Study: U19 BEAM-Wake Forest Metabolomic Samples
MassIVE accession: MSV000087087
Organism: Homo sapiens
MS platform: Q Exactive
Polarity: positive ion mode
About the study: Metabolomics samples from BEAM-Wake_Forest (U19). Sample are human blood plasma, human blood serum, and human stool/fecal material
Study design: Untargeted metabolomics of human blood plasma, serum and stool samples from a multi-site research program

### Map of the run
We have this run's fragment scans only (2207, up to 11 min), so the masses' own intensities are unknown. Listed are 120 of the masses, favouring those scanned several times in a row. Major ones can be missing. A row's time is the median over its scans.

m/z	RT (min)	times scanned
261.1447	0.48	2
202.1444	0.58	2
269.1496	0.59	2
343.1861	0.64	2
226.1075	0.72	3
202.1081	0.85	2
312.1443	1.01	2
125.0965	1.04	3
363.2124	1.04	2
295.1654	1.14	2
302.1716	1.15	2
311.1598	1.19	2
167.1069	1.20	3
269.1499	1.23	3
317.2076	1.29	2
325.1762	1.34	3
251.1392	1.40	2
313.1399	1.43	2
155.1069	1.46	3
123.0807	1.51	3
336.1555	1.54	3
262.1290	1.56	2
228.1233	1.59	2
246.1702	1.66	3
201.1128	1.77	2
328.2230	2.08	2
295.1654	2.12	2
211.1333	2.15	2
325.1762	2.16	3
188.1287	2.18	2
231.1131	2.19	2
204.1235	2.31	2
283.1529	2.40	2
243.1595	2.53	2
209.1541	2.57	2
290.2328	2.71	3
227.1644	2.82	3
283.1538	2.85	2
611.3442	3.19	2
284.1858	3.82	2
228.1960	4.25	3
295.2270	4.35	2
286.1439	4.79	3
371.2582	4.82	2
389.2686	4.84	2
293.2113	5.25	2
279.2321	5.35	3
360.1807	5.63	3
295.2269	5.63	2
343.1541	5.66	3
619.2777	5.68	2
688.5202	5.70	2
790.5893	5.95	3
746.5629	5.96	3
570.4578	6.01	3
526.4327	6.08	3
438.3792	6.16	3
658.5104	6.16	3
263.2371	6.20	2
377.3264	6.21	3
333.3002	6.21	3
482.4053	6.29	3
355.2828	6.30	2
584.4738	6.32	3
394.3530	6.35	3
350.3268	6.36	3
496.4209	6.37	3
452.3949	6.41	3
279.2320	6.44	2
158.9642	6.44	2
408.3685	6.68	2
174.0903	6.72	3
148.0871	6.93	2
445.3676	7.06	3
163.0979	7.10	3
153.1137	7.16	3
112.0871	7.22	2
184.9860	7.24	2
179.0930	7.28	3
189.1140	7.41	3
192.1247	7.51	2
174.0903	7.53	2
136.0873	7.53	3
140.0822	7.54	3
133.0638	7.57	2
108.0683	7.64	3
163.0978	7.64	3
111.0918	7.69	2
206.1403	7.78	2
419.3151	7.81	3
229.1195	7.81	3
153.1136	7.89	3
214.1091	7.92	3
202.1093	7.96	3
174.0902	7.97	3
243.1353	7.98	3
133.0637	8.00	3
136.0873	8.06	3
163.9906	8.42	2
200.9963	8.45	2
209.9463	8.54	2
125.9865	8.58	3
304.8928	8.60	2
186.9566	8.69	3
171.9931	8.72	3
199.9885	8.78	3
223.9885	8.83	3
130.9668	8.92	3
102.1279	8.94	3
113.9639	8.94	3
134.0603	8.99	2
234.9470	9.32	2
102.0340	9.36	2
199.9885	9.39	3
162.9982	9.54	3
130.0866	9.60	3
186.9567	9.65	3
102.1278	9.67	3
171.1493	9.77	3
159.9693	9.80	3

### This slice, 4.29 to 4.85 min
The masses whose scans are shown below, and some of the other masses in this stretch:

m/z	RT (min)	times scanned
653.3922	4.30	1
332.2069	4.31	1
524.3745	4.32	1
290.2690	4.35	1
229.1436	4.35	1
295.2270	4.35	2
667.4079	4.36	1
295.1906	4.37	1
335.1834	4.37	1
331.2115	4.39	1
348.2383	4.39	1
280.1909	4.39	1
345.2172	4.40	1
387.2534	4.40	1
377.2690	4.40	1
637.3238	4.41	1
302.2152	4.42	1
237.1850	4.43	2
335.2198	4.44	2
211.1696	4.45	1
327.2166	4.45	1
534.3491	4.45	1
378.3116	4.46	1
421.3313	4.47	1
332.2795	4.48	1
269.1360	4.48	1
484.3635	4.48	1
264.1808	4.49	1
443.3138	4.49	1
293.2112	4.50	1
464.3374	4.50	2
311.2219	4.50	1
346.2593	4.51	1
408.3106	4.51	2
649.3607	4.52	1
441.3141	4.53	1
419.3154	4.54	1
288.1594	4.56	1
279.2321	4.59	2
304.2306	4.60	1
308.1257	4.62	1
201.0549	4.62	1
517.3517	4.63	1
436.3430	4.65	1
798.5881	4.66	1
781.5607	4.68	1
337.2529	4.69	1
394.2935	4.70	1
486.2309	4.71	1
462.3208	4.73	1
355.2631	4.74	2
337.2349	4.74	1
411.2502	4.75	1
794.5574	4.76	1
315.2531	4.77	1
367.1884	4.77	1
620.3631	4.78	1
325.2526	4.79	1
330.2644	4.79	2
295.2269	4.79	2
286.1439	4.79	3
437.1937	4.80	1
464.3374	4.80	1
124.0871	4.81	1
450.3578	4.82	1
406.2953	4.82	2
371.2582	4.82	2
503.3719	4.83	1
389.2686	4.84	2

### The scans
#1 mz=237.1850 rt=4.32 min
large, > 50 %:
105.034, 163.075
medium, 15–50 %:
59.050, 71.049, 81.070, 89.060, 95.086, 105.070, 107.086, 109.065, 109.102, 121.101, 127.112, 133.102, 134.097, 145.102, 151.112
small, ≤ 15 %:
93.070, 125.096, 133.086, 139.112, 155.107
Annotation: Ion C15H25O2+, likely [M+H]+ of C15H24O2; structure open. (p = 0.93).
Peak assignments:
  m/z 59.050 C3H7O+
  m/z 71.049 C4H7O+
  m/z 81.070 C6H9+
  m/z 93.070 C7H9+
  m/z 95.086 C7H11+
  m/z 105.034 C7H5O+
  m/z 105.070 C8H9+
  m/z 107.086 C8H11+
  m/z 109.065 C7H9O+
  m/z 109.102 C8H13+
  m/z 121.101 C9H13+
  m/z 125.096 C8H13O+
  m/z 127.112 C8H15O+
  m/z 133.102 C10H13+
  m/z 139.112 C9H15O+ loss of C6H10O
  m/z 151.112 C10H15O+ loss of C5H10O
  m/z 155.107 C9H15O2+ loss of C6H10

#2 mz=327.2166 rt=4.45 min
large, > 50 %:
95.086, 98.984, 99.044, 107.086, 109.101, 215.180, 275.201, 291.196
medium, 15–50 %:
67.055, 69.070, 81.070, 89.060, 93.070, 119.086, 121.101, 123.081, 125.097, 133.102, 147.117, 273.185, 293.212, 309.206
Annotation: Composition C18H31O5+; not identified further. (p = 0.98).
Peak assignments:
  m/z 67.055 C5H7+
  m/z 69.070 C5H9+
  m/z 81.070 C6H9+
  m/z 93.070 C7H9+
  m/z 95.086 C7H11+
  m/z 99.044 C5H7O2+
  m/z 107.086 C8H11+
  m/z 109.101 C8H13+
  m/z 119.086 C9H11+
  m/z 121.101 C9H13+
  m/z 123.081 C8H11O+
  m/z 125.097 C8H13O+
  m/z 133.102 C10H13+
  m/z 147.117 C11H15+
  m/z 215.180 C16H23+
  m/z 273.185 C18H25O2+ loss of 3 H2O
  m/z 291.196 C18H27O3+ loss of 2 H2O
  m/z 309.206 C18H29O4+ loss of H2O

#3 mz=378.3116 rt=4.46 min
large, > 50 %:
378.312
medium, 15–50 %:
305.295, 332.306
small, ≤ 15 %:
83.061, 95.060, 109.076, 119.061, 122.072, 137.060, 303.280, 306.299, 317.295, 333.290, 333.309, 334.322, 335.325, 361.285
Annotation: Ion C22H40N3O2+, likely [M+H]+ of C22H39N3O2; structure open. (p = 0.95). Class: Carboxylic acids and derivatives.
Peak assignments:
  m/z 83.061 C4H7N2+
  m/z 95.060 C5H7N2+
  m/z 305.295 C20H37N2+ loss of C2H3NO2
  m/z 317.295 C21H37N2+ loss of CH3NO2
  m/z 332.306 C21H38N3+ loss of CH2O2
  m/z 334.322 C21H40N3+ loss of CO2
  m/z 378.312 C22H40N3O2+ (precursor)
Candidates for C22H39N3O2 [M+H]+, with the chance of each:
  CCCCCCCCCCCCCCCC1NC(C(=O)O)Cc2[nH]cnc21 (in silico): 0.19
  not listed: 0.81

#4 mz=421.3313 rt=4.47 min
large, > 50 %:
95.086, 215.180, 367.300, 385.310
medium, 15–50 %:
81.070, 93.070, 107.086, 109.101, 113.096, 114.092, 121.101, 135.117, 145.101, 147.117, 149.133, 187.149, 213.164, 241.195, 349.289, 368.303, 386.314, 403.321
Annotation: Composition C26H45O4+; not identified further. (p = 1.00). Class: Steroids and steroid derivatives.
Peak assignments:
  m/z 81.070 C6H9+
  m/z 93.070 C7H9+
  m/z 95.086 C7H11+
  m/z 107.086 C8H11+
  m/z 109.101 C8H13+
  m/z 113.096 C7H13O+
  m/z 121.101 C9H13+
  m/z 135.117 C10H15+
  m/z 145.101 C11H13+
  m/z 147.117 C11H15+
  m/z 149.133 C11H17+
  m/z 187.149 C14H19+
  m/z 213.164 C16H21+
  m/z 215.180 C16H23+
  m/z 349.289 C26H37+
  m/z 367.300 C26H39O+ loss of 3 H2O
  m/z 385.310 C26H41O2+ loss of 2 H2O
  m/z 403.321 C26H43O3+ loss of H2O

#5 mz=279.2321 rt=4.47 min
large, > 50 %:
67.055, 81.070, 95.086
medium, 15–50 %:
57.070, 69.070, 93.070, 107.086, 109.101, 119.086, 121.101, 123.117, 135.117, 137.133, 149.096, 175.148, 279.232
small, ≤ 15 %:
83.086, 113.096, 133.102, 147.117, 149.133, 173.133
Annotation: Composition C18H31O2+; not identified further. (p = 1.00). Class: Fatty Acyls.
Peak assignments:
  m/z 57.070 C4H9+
  m/z 67.055 C5H7+
  m/z 69.070 C5H9+
  m/z 81.070 C6H9+
  m/z 83.086 C6H11+
  m/z 93.070 C7H9+
  m/z 95.086 C7H11+
  m/z 107.086 C8H11+
  m/z 109.101 C8H13+
  m/z 113.096 C7H13O+
  m/z 119.086 C9H11+
  m/z 121.101 C9H13+
  m/z 123.117 C9H15+
  m/z 133.102 C10H13+
  m/z 135.117 C10H15+
  m/z 137.133 C10H17+
  m/z 147.117 C11H15+
  m/z 149.096 C10H13O+
  m/z 149.133 C11H17+
  m/z 175.148 C13H19+
  m/z 279.232 C18H31O2+ (precursor)

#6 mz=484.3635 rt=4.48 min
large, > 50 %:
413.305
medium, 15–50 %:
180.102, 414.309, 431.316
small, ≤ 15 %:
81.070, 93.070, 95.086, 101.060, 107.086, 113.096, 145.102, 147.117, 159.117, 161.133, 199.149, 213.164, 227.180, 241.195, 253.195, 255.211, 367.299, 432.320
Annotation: Composition C27H50NO6+; not identified further. (p = 0.99). Class: Steroids and steroid derivatives.
Peak assignments:
  m/z 81.070 C6H9+
  m/z 93.070 C7H9+
  m/z 95.086 C7H11+
  m/z 101.060 C5H9O2+
  m/z 107.086 C8H11+
  m/z 113.096 C7H13O+
  m/z 145.102 C11H13+
  m/z 147.117 C11H15+
  m/z 159.117 C12H15+
  m/z 161.133 C12H17+
  m/z 180.102 C10H14NO2+
  m/z 199.149 C15H19+
  m/z 213.164 C16H21+
  m/z 227.180 C17H23+
  m/z 241.195 C18H25+
  m/z 253.195 C19H25+
  m/z 255.211 C19H27+
  m/z 367.299 C26H39O+
  m/z 413.305 C27H41O3+
  m/z 431.316 C27H43O4+ loss of 2 H2O + NH3

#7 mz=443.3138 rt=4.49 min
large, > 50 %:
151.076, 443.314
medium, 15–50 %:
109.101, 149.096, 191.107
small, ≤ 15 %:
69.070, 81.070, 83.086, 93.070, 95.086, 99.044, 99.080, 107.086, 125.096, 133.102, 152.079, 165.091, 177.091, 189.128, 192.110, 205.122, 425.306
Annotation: Ion C28H43O4+, likely [M+H]+ of C28H42O4; structure open. (p = 0.71). Class: Prenol lipids.
Peak assignments:
  m/z 69.070 C5H9+
  m/z 81.070 C6H9+
  m/z 83.086 C6H11+
  m/z 93.070 C7H9+
  m/z 95.086 C7H11+
  m/z 99.044 C5H7O2+
  m/z 99.080 C6H11O+
  m/z 107.086 C8H11+
  m/z 109.101 C8H13+
  m/z 125.096 C8H13O+
  m/z 133.102 C10H13+
  m/z 149.096 C10H13O+
  m/z 151.076 C9H11O2+
  m/z 165.091 C10H13O2+
  m/z 177.091 C11H13O2+
  m/z 189.128 C13H17O+
  m/z 191.107 C12H15O2+
  m/z 205.122 C13H17O2+
  m/z 425.306 C28H41O3+ loss of H2O
  m/z 443.314 C28H43O4+ (precursor)

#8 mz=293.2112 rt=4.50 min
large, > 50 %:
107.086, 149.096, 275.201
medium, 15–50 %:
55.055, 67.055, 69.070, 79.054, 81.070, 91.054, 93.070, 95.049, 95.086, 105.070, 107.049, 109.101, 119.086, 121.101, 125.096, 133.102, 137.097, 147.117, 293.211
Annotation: Composition C18H29O3+; not identified further. (p = 1.00). Class: Fatty Acyls.
Peak assignments:
  m/z 55.055 C4H7+
  m/z 67.055 C5H7+
  m/z 69.070 C5H9+
  m/z 79.054 C6H7+
  m/z 81.070 C6H9+
  m/z 91.054 C7H7+
  m/z 93.070 C7H9+
  m/z 95.049 C6H7O+
  m/z 95.086 C7H11+
  m/z 105.070 C8H9+
  m/z 107.049 C7H7O+
  m/z 107.086 C8H11+
  m/z 109.101 C8H13+
  m/z 119.086 C9H11+
  m/z 121.101 C9H13+
  m/z 125.096 C8H13O+
  m/z 133.102 C10H13+
  m/z 137.097 C9H13O+
  m/z 147.117 C11H15+
  m/z 149.096 C10H13O+
  m/z 275.201 C18H27O2+ loss of H2O
  m/z 293.211 C18H29O3+ (precursor)

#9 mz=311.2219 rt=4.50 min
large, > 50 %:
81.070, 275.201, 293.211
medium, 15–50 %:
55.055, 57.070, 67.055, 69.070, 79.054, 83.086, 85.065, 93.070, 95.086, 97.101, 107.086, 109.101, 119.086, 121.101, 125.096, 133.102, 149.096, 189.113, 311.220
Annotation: Composition C18H31O4+; not identified further. (p = 1.00).
Peak assignments:
  m/z 55.055 C4H7+
  m/z 57.070 C4H9+
  m/z 67.055 C5H7+
  m/z 69.070 C5H9+
  m/z 79.054 C6H7+
  m/z 81.070 C6H9+
  m/z 83.086 C6H11+
  m/z 85.065 C5H9O+
  m/z 93.070 C7H9+
  m/z 95.086 C7H11+
  m/z 97.101 C7H13+
  m/z 107.086 C8H11+
  m/z 109.101 C8H13+
  m/z 119.086 C9H11+
  m/z 121.101 C9H13+
  m/z 125.096 C8H13O+
  m/z 133.102 C10H13+
  m/z 149.096 C10H13O+
  m/z 189.113 C9H17O4+
  m/z 275.201 C18H27O2+ loss of 2 H2O
  m/z 293.211 C18H29O3+ loss of H2O
  m/z 311.220 C18H31O4+ (precursor)

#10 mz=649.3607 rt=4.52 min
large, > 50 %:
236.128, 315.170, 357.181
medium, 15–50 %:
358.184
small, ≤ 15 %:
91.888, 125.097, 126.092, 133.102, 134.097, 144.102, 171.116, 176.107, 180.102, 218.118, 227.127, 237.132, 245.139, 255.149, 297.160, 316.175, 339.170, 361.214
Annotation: Small ions: 144.102 C7H14NO2+, 134.097 C9H12N+, 133.102 C10H13+, 125.097 C8H13O+. Formula: undetermined. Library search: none.

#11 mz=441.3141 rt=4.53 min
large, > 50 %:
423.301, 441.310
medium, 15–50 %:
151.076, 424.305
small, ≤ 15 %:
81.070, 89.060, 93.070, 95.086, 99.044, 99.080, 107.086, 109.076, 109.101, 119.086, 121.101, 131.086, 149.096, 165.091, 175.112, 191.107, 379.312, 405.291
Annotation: Small ions: 149.096 C10H13O+, 131.086 C10H11+, 121.101 C9H13+, 119.086 C9H11+, 109.101 C8H13+, 109.076 C6H9N2+, 107.086 C8H11+, 99.080 C6H11O+, 99.044 C5H7O2+, 95.086 C7H11+, 93.070 C7H9+, 89.060 C4H9O2+, 81.070 C6H9+. Formula: undetermined. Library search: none.

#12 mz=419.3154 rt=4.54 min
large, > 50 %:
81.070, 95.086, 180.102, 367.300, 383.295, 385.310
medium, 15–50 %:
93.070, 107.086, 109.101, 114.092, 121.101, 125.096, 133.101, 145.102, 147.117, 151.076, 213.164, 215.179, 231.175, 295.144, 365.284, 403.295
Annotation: Tentative composition C26H43O4+. (p = 0.81).
Peak assignments:
  m/z 81.070 C6H9+
  m/z 93.070 C7H9+
  m/z 95.086 C7H11+
  m/z 107.086 C8H11+
  m/z 109.101 C8H13+
  m/z 121.101 C9H13+
  m/z 125.096 C8H13O+
  m/z 133.101 C10H13+
  m/z 145.102 C11H13+
  m/z 147.117 C11H15+
  m/z 151.076 C9H11O2+
  m/z 213.164 C16H21+
  m/z 215.179 C16H23+
  m/z 231.175 C16H23O+
  m/z 365.284 C26H37O+ loss of 3 H2O
  m/z 383.295 C26H39O2+ loss of 2 H2O

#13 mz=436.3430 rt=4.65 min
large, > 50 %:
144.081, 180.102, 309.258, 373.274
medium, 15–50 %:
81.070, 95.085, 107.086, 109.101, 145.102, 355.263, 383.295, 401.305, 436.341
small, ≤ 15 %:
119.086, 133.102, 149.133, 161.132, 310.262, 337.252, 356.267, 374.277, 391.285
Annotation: Tentative composition C26H46NO4+. (p = 0.90).
Peak assignments:
  m/z 81.070 C6H9+
  m/z 95.085 C7H11+
  m/z 107.086 C8H11+
  m/z 109.101 C8H13+
  m/z 119.086 C9H11+
  m/z 133.102 C10H13+
  m/z 145.102 C11H13+
  m/z 149.133 C11H17+
  m/z 161.132 C12H17+
  m/z 180.102 C10H14NO2+
  m/z 309.258 C23H33+
  m/z 337.252 C24H33O+
  m/z 355.263 C24H35O2+
  m/z 373.274 C24H37O3+
  m/z 383.295 C26H39O2+ loss of 2 H2O + NH3
  m/z 391.285 C24H39O4+ loss of C2H7N
  m/z 401.305 C26H41O3+ loss of H2O + NH3
  m/z 436.341 C26H46NO4+ (precursor)

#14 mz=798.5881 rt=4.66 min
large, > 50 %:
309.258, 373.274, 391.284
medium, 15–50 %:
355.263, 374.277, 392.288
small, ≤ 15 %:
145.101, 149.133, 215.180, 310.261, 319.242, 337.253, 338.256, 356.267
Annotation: [2M+NH4]+ of C24H38O4; probably 12-Ketolithocholic acid, CC(CCC(=O)O)C1CCC2C3CCC4CC(O)CCC4(C)C3CC(=O)C12C or a near isomer. (p = 0.75). Class: Steroids and steroid derivatives. This ion alone may not settle the call.
Peak assignments:
  m/z 145.101 C11H13+
  m/z 149.133 C11H17+
  m/z 215.180 C16H23+
  m/z 309.258 C23H33+
  m/z 337.253 C24H33O+
  m/z 355.263 C24H35O2+
  m/z 373.274 C24H37O3+
  m/z 391.284 C24H39O4+

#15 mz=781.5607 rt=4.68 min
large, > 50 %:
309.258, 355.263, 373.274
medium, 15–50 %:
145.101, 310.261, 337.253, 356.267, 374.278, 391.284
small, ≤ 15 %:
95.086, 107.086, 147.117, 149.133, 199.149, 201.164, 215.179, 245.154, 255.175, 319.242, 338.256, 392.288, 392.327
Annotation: Comes out with scan 14, and together they fit one molecule, C24H38O4, as [2M+NH4]+ there and [2M+H]+ here. So this ion is probably C48H77O8+.
Peak assignments:
  m/z 95.086 C7H11+
  m/z 107.086 C8H11+
  m/z 145.101 C11H13+
  m/z 147.117 C11H15+
  m/z 149.133 C11H17+
  m/z 199.149 C15H19+
  m/z 201.164 C15H21+
  m/z 215.179 C16H23+
  m/z 245.154 C16H21O2+
  m/z 255.175 C18H23O+
  m/z 309.258 C23H33+
  m/z 319.242 C24H31+
  m/z 337.253 C24H33O+
  m/z 355.263 C24H35O2+
  m/z 373.274 C24H37O3+
  m/z 391.284 C24H39O4+

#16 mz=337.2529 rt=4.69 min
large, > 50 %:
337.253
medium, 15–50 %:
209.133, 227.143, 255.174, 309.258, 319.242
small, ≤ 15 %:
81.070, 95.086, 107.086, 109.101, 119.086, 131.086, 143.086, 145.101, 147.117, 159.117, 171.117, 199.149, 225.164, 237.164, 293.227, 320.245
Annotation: Composition C24H33O+; not identified further. (p = 0.90).
Peak assignments:
  m/z 81.070 C6H9+
  m/z 95.086 C7H11+
  m/z 107.086 C8H11+
  m/z 109.101 C8H13+
  m/z 119.086 C9H11+
  m/z 131.086 C10H11+
  m/z 143.086 C11H11+
  m/z 145.101 C11H13+
  m/z 147.117 C11H15+
  m/z 159.117 C12H15+
  m/z 171.117 C13H15+
  m/z 199.149 C15H19+
  m/z 209.133 C16H17+
  m/z 225.164 C17H21+
  m/z 227.143 C16H19O+
  m/z 237.164 C18H21+
  m/z 255.174 C18H23O+ loss of C6H10
  m/z 293.227 C22H29+ loss of C2H4O
  m/z 309.258 C23H33+ loss of CO
  m/z 319.242 C24H31+ loss of H2O
  m/z 337.253 C24H33O+ (precursor)

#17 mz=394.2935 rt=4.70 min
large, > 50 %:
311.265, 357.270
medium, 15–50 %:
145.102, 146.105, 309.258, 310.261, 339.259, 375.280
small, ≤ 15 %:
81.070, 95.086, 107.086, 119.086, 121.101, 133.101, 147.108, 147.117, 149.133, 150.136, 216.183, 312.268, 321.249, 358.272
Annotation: Small ions: 149.133 C11H17+, 147.117 C11H15+, 145.102 C11H13+, 133.101 C10H13+, 121.101 C9H13+, 119.086 C9H11+, 107.086 C8H11+, 95.086 C7H11+, 81.070 C6H9+. Formula: undetermined. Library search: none.

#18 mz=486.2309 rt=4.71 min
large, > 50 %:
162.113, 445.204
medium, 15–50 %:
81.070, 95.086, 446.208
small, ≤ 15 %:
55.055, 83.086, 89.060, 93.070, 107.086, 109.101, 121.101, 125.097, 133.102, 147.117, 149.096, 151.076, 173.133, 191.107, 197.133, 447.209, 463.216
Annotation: Formula candidates: C27H36NO5S+, score 0.67. Under C27H36NO5S+: fragment formulas: 445.204 C25H33O5S+, 197.133 C15H17+, 191.107 C12H15O2+, 173.133 C13H17+, 162.113 C7H16NO3+, 151.076 C9H11O2+, 149.096 C10H13O+, 147.117 C11H15+, 133.102 C10H13+, 125.097 C8H13O+, 121.101 C9H13+, 109.101 C8H13+, 107.086 C8H11+, 95.086 C7H11+, 93.070 C7H9+, 83.086 C6H11+, 81.070 C6H9+, 55.055 C4H7+. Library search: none.

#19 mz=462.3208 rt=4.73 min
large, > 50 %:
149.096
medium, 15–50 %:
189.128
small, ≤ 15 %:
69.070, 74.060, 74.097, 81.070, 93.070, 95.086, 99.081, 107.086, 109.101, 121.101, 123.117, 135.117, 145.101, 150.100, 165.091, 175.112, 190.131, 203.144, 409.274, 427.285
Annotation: Ion C27H44NO5+, likely [M+NH4]+ of C27H40O5; structure open. A better scan would help confirm this. (p = 0.84).
Peak assignments:
  m/z 81.070 C6H9+
  m/z 93.070 C7H9+
  m/z 95.086 C7H11+
  m/z 99.081 C6H11O+
  m/z 107.086 C8H11+
  m/z 109.101 C8H13+
  m/z 121.101 C9H13+
  m/z 123.117 C9H15+
  m/z 149.096 C10H13O+
  m/z 165.091 C10H13O2+
  m/z 175.112 C12H15O+
  m/z 189.128 C13H17O+
  m/z 203.144 C14H19O+
  m/z 427.285 C27H39O4+ loss of H2O + NH3

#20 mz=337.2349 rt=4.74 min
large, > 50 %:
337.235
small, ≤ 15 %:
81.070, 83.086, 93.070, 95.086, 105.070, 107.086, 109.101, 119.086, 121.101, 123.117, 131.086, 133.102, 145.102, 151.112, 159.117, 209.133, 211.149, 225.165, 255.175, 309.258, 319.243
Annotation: Tentatively the lipid FA 18:1;O2 (C18H34O4, [M+Na]+). This ion alone may not settle the call. (p = 0.58).
Peak assignments:
  m/z 81.070 C6H9+
  m/z 83.086 C6H11+
  m/z 93.070 C7H9+
  m/z 95.086 C7H11+
  m/z 105.070 C8H9+
  m/z 107.086 C8H11+
  m/z 109.101 C8H13+
  m/z 119.086 C9H11+
  m/z 121.101 C9H13+
  m/z 123.117 C9H15+
  m/z 131.086 C10H11+
  m/z 133.102 C10H13+
  m/z 145.102 C11H13+
  m/z 151.112 C10H15O+
  m/z 159.117 C12H15+
  m/z 337.235 C18H34NaO4+ (precursor)

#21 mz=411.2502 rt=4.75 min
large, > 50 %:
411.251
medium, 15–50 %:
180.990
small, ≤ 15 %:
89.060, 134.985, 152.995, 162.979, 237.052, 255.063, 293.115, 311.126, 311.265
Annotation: Ion C24H36NaO4+, likely [M+Na]+ of C24H36O4; structure open. (p = 0.82). Class: Steroids and steroid derivatives. This ion alone may not settle the call.
Peak assignments:
  m/z 255.063 C13H12NaO4+
  m/z 311.126 C17H20NaO4+
  m/z 411.251 C24H36NaO4+ (precursor)

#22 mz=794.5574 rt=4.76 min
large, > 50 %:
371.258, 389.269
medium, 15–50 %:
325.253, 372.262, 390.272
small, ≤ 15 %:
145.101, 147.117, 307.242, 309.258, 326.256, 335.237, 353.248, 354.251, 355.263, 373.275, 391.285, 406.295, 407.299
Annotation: Ion C48H76NO8+, likely [2M+NH4]+ of C24H36O4; structure open. (p = 0.71). Class: Steroids and steroid derivatives. This ion alone may not settle the call.
Peak assignments:
  m/z 145.101 C11H13+
  m/z 147.117 C11H15+
  m/z 307.242 C23H31+
  m/z 309.258 C23H33+
  m/z 325.253 C23H33O+
  m/z 335.237 C24H31O+
  m/z 353.248 C24H33O2+
  m/z 371.258 C24H35O3+
  m/z 373.275 C24H37O3+
  m/z 389.269 C24H37O4+
  m/z 391.285 C24H39O4+
  m/z 406.295 C24H40NO4+

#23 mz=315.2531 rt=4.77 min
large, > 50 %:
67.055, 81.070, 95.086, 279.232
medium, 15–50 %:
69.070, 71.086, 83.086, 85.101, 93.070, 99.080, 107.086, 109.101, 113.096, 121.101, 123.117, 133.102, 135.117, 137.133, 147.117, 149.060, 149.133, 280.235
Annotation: Comes out with scan 20, and the two masses fit one molecule, C18H34O4, as [M+Na]+ there and [M+H]+ here. The ion is then C18H35O4+.
Peak assignments:
  m/z 67.055 C5H7+
  m/z 69.070 C5H9+
  m/z 71.086 C5H11+
  m/z 81.070 C6H9+
  m/z 83.086 C6H11+
  m/z 85.101 C6H13+
  m/z 93.070 C7H9+
  m/z 95.086 C7H11+
  m/z 99.080 C6H11O+
  m/z 107.086 C8H11+
  m/z 109.101 C8H13+
  m/z 113.096 C7H13O+
  m/z 121.101 C9H13+
  m/z 123.117 C9H15+
  m/z 133.102 C10H13+
  m/z 135.117 C10H15+
  m/z 137.133 C10H17+
  m/z 147.117 C11H15+
  m/z 149.133 C11H17+
  m/z 279.232 C18H31O2+ loss of 2 H2O

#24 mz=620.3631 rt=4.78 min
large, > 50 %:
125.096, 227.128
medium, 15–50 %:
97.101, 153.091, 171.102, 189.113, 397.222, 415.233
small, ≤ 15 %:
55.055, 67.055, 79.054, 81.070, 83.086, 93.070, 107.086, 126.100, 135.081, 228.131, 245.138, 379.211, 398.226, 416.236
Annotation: Tentative composition C30H54NO12+.
Peak assignments:
  m/z 55.055 C4H7+
  m/z 67.055 C5H7+
  m/z 81.070 C6H9+
  m/z 83.086 C6H11+
  m/z 97.101 C7H13+
  m/z 107.086 C8H11+
  m/z 125.096 C8H13O+
  m/z 135.081 C9H11O+
  m/z 153.091 C9H13O2+
  m/z 171.102 C9H15O3+
  m/z 189.113 C9H17O4+
  m/z 227.128 C12H19O4+
  m/z 245.138 C12H21O5+
  m/z 397.222 C21H33O7+
  m/z 415.233 C21H35O8+

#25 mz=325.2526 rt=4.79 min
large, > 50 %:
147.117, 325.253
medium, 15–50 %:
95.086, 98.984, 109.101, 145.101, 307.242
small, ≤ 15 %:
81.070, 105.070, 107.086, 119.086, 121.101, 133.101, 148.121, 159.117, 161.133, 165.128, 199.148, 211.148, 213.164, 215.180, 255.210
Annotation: Composition C23H33O+; not identified further. (p = 0.99).
Peak assignments:
  m/z 81.070 C6H9+
  m/z 95.086 C7H11+
  m/z 105.070 C8H9+
  m/z 107.086 C8H11+
  m/z 109.101 C8H13+
  m/z 119.086 C9H11+
  m/z 121.101 C9H13+
  m/z 133.101 C10H13+
  m/z 145.101 C11H13+
  m/z 147.117 C11H15+
  m/z 159.117 C12H15+
  m/z 161.133 C12H17+
  m/z 165.128 C11H17O+
  m/z 199.148 C15H19+
  m/z 211.148 C16H19+
  m/z 213.164 C16H21+
  m/z 215.180 C16H23+
  m/z 255.210 C19H27+ loss of C4H6O
  m/z 307.242 C23H31+ loss of H2O
  m/z 325.253 C23H33O+ (precursor)

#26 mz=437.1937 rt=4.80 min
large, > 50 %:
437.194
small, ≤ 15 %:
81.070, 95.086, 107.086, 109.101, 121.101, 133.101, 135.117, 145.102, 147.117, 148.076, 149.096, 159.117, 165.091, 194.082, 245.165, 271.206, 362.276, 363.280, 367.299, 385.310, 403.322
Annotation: Tentative composition C24H30NaO6+. A better scan would help confirm this. (p = 0.73).
Peak assignments:
  m/z 81.070 C6H9+
  m/z 95.086 C7H11+
  m/z 107.086 C8H11+
  m/z 109.101 C8H13+
  m/z 121.101 C9H13+
  m/z 133.101 C10H13+
  m/z 135.117 C10H15+
  m/z 145.102 C11H13+
  m/z 147.117 C11H15+
  m/z 149.096 C10H13O+
  m/z 159.117 C12H15+
  m/z 165.091 C10H13O2+
  m/z 271.206 C19H27O+
  m/z 437.194 C24H30NaO6+ (precursor)

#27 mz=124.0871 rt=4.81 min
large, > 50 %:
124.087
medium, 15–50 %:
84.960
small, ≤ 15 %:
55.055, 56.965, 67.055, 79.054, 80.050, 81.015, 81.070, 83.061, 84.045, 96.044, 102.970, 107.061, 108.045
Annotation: Tentative composition C6H10N3+. The call may need more than this one scan.

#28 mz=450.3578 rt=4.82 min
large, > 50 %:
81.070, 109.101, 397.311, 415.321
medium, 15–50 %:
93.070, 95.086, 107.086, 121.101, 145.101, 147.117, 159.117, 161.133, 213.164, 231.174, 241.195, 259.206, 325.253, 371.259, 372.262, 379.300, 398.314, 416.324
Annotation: Ion C27H48NO4+, likely [M+NH4]+ of C27H44O4; structure open. (p = 0.75).
Peak assignments:
  m/z 81.070 C6H9+
  m/z 93.070 C7H9+
  m/z 95.086 C7H11+
  m/z 107.086 C8H11+
  m/z 109.101 C8H13+
  m/z 121.101 C9H13+
  m/z 145.101 C11H13+
  m/z 147.117 C11H15+
  m/z 159.117 C12H15+
  m/z 161.133 C12H17+
  m/z 213.164 C16H21+
  m/z 231.174 C16H23O+
  m/z 241.195 C18H25+
  m/z 259.206 C18H27O+
  m/z 379.300 C27H39O+
  m/z 397.311 C27H41O2+ loss of 2 H2O + NH3
  m/z 415.321 C27H43O3+ loss of H2O + NH3
Candidates for C27H44O4 [M+NH4]+, with the chance of each:
  Calcitetrol, C=C1C(=CC=C2CCCC3(C)C2CCC3C(C)CCC(O)C(C)(C)O)CC(O)CC1O: 0.25
  not listed: 0.75

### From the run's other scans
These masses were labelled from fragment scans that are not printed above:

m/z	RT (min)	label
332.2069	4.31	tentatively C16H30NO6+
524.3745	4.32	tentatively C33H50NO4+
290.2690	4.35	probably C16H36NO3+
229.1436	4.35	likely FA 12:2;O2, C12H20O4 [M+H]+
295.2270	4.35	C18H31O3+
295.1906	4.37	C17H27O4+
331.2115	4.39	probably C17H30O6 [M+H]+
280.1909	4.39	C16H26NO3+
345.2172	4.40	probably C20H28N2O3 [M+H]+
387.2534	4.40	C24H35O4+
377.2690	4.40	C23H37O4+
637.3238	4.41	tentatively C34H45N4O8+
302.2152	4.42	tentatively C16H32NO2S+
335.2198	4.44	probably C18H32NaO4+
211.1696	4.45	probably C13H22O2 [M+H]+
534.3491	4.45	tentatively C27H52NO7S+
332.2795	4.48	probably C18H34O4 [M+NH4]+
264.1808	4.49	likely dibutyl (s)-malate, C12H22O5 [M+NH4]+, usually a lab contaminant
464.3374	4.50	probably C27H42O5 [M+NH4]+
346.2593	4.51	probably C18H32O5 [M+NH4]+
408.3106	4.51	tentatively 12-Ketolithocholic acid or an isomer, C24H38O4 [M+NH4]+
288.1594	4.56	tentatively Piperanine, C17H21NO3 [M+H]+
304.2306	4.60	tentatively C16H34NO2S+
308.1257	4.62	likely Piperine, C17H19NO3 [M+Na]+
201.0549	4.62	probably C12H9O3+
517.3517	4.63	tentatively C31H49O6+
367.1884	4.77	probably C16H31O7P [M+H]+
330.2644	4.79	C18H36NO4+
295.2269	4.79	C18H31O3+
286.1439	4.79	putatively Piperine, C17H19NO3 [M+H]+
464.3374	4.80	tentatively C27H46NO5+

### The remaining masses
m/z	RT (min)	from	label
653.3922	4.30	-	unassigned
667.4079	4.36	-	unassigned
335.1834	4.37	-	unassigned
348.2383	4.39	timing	probably [M+NH4]+ of the molecule that gives 331.2115 (C17H30O6)
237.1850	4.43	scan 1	probably C15H24O2 [M+H]+
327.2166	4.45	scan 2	C18H31O5+
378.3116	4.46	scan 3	probably C22H39N3O2 [M+H]+
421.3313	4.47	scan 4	C26H45O4+
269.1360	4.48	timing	probably [M+Na]+ of the molecule that gives 264.1808 (likely dibutyl (s)-malate), usually a lab contaminant
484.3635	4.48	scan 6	C27H50NO6+
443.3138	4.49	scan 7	probably C28H42O4 [M+H]+
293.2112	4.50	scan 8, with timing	probably [M+H-2H2O]+ of the molecule that gives 346.2593 (C18H32O5)
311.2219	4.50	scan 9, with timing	probably [M+H-H2O]+ of the molecule that gives 346.2593 (C18H32O5)
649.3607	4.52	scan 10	unassigned
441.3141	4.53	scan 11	unassigned
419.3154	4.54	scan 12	tentatively C26H43O4+
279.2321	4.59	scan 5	C18H31O2+
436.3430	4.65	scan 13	tentatively C26H46NO4+
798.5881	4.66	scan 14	likely 12-Ketolithocholic acid or an isomer, C24H38O4 [2M+NH4]+
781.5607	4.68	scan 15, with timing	probably [2M+H]+ of the molecule that gives 798.5881 (likely 12-Ketolithocholic acid or an isomer)
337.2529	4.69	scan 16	C24H33O+
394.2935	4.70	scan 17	unassigned
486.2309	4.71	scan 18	unassigned
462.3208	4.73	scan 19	probably C27H40O5 [M+NH4]+
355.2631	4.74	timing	probably [M+H-2H2O]+ of the molecule that gives 798.5881 (likely 12-Ketolithocholic acid or an isomer)
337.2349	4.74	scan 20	tentatively FA 18:1;O2, C18H34O4 [M+Na]+
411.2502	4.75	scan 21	probably C24H36O4 [M+Na]+
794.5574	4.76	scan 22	probably C24H36O4 [2M+NH4]+
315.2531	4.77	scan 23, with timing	probably [M+H]+ of the molecule that gives 337.2349 (tentatively FA 18:1;O2)
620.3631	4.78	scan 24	tentatively C30H54NO12+
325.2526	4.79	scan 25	C23H33O+
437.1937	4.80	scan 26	tentatively C24H30NaO6+
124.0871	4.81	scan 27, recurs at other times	tentatively C6H10N3+ (perhaps background, or a peak's tail)
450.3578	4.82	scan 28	probably C27H44O4 [M+NH4]+
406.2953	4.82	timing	probably [M+NH4]+ of the molecule that gives 411.2502 (C24H36O4)
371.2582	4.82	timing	probably [M+H-H2O]+ of the molecule that gives 794.5574 (C24H36O4)
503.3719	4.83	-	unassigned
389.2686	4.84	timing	probably [M+H]+ of the molecule that gives 411.2502 (C24H36O4)

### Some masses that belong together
- At 4.39 min, 2 masses probably come from one molecule, C17H30O6: 331.2115 [M+H]+ and 348.2383 [M+NH4]+.
- At 4.49 min, 2 masses probably come from one molecule, likely dibutyl (s)-malate (C12H22O5), usually a lab contaminant: 264.1808 [M+NH4]+ and 269.1360 [M+Na]+.
- At 4.51 min, 3 masses probably come from one molecule, C18H32O5: 346.2593 [M+NH4]+, 311.2219 [M+H-H2O]+ and 293.2112 [M+H-2H2O]+.
- At 4.66 min, 3 masses probably come from one molecule, likely 12-Ketolithocholic acid or an isomer (C24H38O4): 798.5881 [2M+NH4]+, 355.2631 [M+H-2H2O]+ and 781.5607 [2M+H]+.
- At 4.74 min, 2 masses probably come from one molecule, tentatively FA 18:1;O2 (C18H34O4): 337.2349 [M+Na]+ and 315.2531 [M+H]+.
- At 4.75 min, 3 masses probably come from one molecule, C24H36O4: 411.2502 [M+Na]+, 389.2686 [M+H]+ and 406.2953 [M+NH4]+.
- At 4.76 min, 2 masses probably come from one molecule, C24H36O4: 794.5574 [2M+NH4]+ and 371.2582 [M+H-H2O]+.